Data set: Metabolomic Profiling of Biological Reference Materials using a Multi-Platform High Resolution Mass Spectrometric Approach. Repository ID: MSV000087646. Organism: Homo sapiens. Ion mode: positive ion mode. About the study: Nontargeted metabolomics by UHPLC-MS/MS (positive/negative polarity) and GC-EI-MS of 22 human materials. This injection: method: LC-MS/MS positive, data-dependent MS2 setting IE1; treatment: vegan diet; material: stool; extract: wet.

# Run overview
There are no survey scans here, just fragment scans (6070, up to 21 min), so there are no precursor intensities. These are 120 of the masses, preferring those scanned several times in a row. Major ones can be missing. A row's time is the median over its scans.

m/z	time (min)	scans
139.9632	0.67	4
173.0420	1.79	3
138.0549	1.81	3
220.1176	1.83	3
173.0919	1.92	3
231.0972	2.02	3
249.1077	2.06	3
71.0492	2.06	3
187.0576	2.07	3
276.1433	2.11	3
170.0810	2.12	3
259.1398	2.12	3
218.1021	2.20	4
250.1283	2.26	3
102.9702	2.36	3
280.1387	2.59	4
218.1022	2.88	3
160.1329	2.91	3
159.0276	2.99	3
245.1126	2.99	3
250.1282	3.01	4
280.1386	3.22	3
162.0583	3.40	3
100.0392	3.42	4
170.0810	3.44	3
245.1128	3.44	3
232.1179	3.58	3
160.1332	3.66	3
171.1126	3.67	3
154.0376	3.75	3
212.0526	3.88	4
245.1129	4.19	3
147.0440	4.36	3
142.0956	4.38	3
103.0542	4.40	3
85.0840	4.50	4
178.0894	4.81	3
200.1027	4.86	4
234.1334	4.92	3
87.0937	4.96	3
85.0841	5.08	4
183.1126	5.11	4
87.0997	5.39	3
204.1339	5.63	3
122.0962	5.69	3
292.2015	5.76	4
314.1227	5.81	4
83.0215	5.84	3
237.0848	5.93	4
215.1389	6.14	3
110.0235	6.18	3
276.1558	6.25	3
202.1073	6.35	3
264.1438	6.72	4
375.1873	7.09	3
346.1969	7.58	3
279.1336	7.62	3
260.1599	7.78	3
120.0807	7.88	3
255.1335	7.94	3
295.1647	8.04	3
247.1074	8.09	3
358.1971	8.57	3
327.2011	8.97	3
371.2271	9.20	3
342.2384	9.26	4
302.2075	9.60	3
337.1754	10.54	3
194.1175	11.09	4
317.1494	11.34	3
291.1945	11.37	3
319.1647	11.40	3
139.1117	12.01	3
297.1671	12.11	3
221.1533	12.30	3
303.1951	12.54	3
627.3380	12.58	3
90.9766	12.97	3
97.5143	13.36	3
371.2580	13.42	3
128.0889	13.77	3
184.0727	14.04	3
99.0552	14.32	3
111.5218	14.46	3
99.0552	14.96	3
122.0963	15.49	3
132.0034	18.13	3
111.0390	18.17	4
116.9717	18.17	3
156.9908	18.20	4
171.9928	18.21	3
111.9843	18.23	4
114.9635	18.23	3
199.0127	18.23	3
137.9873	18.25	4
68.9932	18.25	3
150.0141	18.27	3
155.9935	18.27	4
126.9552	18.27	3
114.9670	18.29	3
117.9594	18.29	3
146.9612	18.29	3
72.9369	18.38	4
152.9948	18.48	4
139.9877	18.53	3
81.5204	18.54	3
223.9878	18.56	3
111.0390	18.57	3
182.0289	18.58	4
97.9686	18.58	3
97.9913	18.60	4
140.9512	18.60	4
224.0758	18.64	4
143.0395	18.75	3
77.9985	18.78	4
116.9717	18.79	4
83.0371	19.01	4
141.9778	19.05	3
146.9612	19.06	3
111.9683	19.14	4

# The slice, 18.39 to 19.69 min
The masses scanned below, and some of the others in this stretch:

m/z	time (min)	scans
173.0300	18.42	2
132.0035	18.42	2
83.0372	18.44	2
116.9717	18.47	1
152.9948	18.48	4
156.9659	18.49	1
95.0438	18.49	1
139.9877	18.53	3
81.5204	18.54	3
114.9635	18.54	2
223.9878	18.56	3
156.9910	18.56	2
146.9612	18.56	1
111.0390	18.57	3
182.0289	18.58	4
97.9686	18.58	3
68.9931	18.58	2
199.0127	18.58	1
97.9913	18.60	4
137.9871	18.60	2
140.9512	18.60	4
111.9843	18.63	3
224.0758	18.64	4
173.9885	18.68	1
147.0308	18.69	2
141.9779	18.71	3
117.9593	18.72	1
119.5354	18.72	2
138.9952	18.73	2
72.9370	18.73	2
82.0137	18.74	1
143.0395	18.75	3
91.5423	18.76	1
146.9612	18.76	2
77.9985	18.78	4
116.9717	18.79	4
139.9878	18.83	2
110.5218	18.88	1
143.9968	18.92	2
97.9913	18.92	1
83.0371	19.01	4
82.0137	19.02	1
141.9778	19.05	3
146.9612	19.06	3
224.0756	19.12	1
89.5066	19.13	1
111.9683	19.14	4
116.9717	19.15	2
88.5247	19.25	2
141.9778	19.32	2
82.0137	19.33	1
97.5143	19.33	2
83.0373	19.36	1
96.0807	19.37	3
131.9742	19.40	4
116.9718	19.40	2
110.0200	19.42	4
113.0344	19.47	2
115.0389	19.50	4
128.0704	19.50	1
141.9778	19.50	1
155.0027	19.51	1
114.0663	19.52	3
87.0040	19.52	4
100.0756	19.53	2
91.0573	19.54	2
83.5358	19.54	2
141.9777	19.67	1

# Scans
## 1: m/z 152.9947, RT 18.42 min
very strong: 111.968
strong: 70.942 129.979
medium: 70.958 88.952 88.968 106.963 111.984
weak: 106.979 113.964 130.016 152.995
Likely inorganic or metal-containing ion.

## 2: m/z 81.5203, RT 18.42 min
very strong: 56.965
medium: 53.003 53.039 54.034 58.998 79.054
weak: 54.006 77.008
No annotation.

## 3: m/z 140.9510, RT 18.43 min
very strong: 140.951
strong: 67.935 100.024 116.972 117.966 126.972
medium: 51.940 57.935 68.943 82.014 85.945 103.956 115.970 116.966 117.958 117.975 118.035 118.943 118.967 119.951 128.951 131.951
Likely inorganic or metal-containing ion.

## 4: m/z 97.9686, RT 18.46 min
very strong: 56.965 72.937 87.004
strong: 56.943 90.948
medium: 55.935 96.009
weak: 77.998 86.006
Likely inorganic or metal-containing ion.

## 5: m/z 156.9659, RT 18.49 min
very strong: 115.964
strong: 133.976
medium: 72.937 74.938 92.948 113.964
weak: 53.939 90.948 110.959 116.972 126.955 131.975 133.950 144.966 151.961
Likely inorganic or metal-containing ion.

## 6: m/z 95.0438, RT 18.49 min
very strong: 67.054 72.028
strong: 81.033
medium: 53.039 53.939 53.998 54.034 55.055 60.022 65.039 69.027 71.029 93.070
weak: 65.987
No annotation.

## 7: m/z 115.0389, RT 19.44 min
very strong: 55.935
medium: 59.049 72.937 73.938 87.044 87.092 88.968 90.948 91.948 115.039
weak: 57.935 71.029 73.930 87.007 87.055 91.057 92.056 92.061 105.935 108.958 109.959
Ion formula C5H7O3+; adduct and structure open. May be an in-source fragment. Much of the strong signal is not assigned to this ion.

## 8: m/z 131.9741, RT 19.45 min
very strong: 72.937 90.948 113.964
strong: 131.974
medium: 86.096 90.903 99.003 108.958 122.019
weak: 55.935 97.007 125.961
Likely inorganic or metal-containing ion.

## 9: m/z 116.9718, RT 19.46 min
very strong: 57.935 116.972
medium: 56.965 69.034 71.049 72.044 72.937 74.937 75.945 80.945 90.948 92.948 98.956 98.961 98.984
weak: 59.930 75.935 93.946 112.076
Likely inorganic or metal-containing ion.

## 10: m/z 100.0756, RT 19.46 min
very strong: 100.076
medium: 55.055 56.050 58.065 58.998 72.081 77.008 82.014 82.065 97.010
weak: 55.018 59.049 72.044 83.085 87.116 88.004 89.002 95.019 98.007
Ion formula C5H10NO+; adduct and structure open.

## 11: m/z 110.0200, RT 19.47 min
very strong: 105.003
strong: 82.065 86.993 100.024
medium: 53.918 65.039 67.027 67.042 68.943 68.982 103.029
By mass alone: 65.039 C5H5+.

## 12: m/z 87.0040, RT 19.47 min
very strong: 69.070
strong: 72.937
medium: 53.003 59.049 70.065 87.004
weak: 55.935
Unknown.

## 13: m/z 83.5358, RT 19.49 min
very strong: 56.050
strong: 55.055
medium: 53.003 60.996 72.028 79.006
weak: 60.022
No annotation.

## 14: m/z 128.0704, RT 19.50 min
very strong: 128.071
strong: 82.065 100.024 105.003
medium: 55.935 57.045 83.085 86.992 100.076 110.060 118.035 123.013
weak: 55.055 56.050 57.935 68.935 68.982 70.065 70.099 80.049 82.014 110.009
Ion formula C6H10NO2+; adduct and structure open.

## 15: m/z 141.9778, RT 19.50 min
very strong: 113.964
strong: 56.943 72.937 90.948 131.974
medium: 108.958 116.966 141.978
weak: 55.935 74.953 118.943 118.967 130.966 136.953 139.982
Likely inorganic or metal-containing ion.

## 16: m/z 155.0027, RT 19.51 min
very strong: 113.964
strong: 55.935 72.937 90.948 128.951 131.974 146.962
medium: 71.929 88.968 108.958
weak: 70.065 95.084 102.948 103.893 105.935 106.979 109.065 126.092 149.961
Likely inorganic or metal-containing ion.

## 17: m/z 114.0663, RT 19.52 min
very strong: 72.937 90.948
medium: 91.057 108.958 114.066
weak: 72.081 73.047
Ion formula probably C4H8N3O+. The call may need more than this one scan. Much of the strong signal is not assigned to this ion.

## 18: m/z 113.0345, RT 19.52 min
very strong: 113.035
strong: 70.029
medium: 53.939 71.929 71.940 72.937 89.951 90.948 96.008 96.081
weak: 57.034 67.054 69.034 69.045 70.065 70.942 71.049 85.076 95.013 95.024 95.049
C4H5N2O2+; most likely C4H4N2O2 as [M+H]+. No structure assigned.

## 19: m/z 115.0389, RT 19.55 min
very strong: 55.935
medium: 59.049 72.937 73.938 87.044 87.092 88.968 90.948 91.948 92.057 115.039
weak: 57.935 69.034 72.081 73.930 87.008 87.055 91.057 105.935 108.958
Ion formula C5H7O3+; adduct and structure open. May be an in-source fragment. Much of the strong signal is not assigned to this ion.

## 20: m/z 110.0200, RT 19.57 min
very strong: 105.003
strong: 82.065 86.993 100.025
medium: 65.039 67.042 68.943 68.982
By mass alone: 65.039 C5H5+.

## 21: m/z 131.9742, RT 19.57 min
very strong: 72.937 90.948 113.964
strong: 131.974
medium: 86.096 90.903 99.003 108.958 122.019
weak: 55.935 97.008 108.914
Likely inorganic or metal-containing ion.

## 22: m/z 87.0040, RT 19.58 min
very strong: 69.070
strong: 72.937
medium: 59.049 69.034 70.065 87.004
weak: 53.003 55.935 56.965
Unknown.

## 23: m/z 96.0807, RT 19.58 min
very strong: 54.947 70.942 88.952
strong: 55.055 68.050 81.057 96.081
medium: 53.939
Ion formula probably C6H10N+.

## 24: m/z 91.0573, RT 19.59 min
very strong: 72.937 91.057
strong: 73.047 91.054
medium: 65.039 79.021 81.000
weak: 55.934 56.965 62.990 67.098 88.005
Neutral losses: H2O to 73.047.

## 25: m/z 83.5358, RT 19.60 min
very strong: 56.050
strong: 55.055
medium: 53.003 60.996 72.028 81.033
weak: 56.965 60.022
Unknown.

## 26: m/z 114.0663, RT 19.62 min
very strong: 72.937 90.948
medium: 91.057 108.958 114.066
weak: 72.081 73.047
Ion formula probably C4H8N3O+. The call may need more than this one scan. Much of the strong signal is not assigned to this ion.

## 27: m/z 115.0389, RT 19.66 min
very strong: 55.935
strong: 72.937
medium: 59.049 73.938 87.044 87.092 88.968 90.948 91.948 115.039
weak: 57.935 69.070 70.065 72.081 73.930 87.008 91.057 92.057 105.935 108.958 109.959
Ion formula C5H7O3+; adduct and structure open. May be an in-source fragment. Much of the strong signal is not assigned to this ion.

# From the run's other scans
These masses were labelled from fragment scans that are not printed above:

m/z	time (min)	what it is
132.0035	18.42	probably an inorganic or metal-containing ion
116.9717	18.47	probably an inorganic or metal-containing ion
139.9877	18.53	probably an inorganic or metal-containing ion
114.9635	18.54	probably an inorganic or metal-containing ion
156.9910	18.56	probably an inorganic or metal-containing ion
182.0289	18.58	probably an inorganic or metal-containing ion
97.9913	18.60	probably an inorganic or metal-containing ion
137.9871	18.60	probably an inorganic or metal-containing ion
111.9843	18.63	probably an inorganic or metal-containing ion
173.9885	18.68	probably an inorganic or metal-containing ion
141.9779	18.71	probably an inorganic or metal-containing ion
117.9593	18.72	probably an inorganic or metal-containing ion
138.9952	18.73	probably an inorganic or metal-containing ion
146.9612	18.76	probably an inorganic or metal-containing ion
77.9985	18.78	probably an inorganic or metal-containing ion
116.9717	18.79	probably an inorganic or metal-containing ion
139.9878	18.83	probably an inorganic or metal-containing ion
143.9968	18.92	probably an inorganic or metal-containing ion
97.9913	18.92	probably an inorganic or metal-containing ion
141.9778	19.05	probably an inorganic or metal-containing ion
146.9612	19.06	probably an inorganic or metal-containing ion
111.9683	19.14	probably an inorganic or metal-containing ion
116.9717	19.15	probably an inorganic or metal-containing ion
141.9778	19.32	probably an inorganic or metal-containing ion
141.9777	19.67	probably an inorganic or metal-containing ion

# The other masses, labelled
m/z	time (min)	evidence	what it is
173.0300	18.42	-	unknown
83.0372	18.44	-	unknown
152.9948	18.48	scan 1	probably an inorganic or metal-containing ion
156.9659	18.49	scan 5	probably an inorganic or metal-containing ion
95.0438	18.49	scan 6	unknown
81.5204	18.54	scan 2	unknown
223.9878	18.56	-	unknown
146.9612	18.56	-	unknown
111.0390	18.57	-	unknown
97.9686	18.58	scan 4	probably an inorganic or metal-containing ion
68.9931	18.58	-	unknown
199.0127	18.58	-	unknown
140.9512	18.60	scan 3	probably an inorganic or metal-containing ion
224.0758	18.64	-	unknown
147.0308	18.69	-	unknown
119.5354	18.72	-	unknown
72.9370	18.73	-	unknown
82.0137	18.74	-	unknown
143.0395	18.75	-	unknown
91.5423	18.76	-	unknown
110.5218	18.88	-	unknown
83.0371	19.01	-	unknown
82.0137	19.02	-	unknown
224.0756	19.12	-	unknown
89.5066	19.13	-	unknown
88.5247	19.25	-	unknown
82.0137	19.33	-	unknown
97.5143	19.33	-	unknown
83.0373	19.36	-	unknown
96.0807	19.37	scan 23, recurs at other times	tentatively C6H10N+ (perhaps background, or a peak's tail)
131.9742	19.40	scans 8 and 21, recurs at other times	probably an inorganic or metal-containing ion (perhaps background, or a peak's tail)
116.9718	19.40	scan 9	probably an inorganic or metal-containing ion
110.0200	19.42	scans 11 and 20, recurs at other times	unknown (perhaps background, or a peak's tail)
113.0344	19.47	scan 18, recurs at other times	probably C4H4N2O2 [M+H]+ (perhaps background, or a peak's tail)
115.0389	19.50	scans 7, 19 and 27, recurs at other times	probably C5H7O3+ (the spectrum may be mixed) (perhaps background, or a peak's tail)
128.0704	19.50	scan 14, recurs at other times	probably C6H10NO2+ (perhaps background, or a peak's tail)
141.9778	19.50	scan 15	probably an inorganic or metal-containing ion
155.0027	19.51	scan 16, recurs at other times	probably an inorganic or metal-containing ion (perhaps background, or a peak's tail)
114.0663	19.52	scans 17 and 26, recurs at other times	tentatively C4H8N3O+ (the spectrum may be mixed) (perhaps background, or a peak's tail)
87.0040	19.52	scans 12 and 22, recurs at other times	unknown (perhaps background, or a peak's tail)
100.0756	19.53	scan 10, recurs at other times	probably C5H10NO+ (perhaps background, or a peak's tail)
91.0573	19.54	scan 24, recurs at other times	unknown (perhaps background, or a peak's tail)
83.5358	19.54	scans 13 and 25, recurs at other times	unknown (perhaps background, or a peak's tail)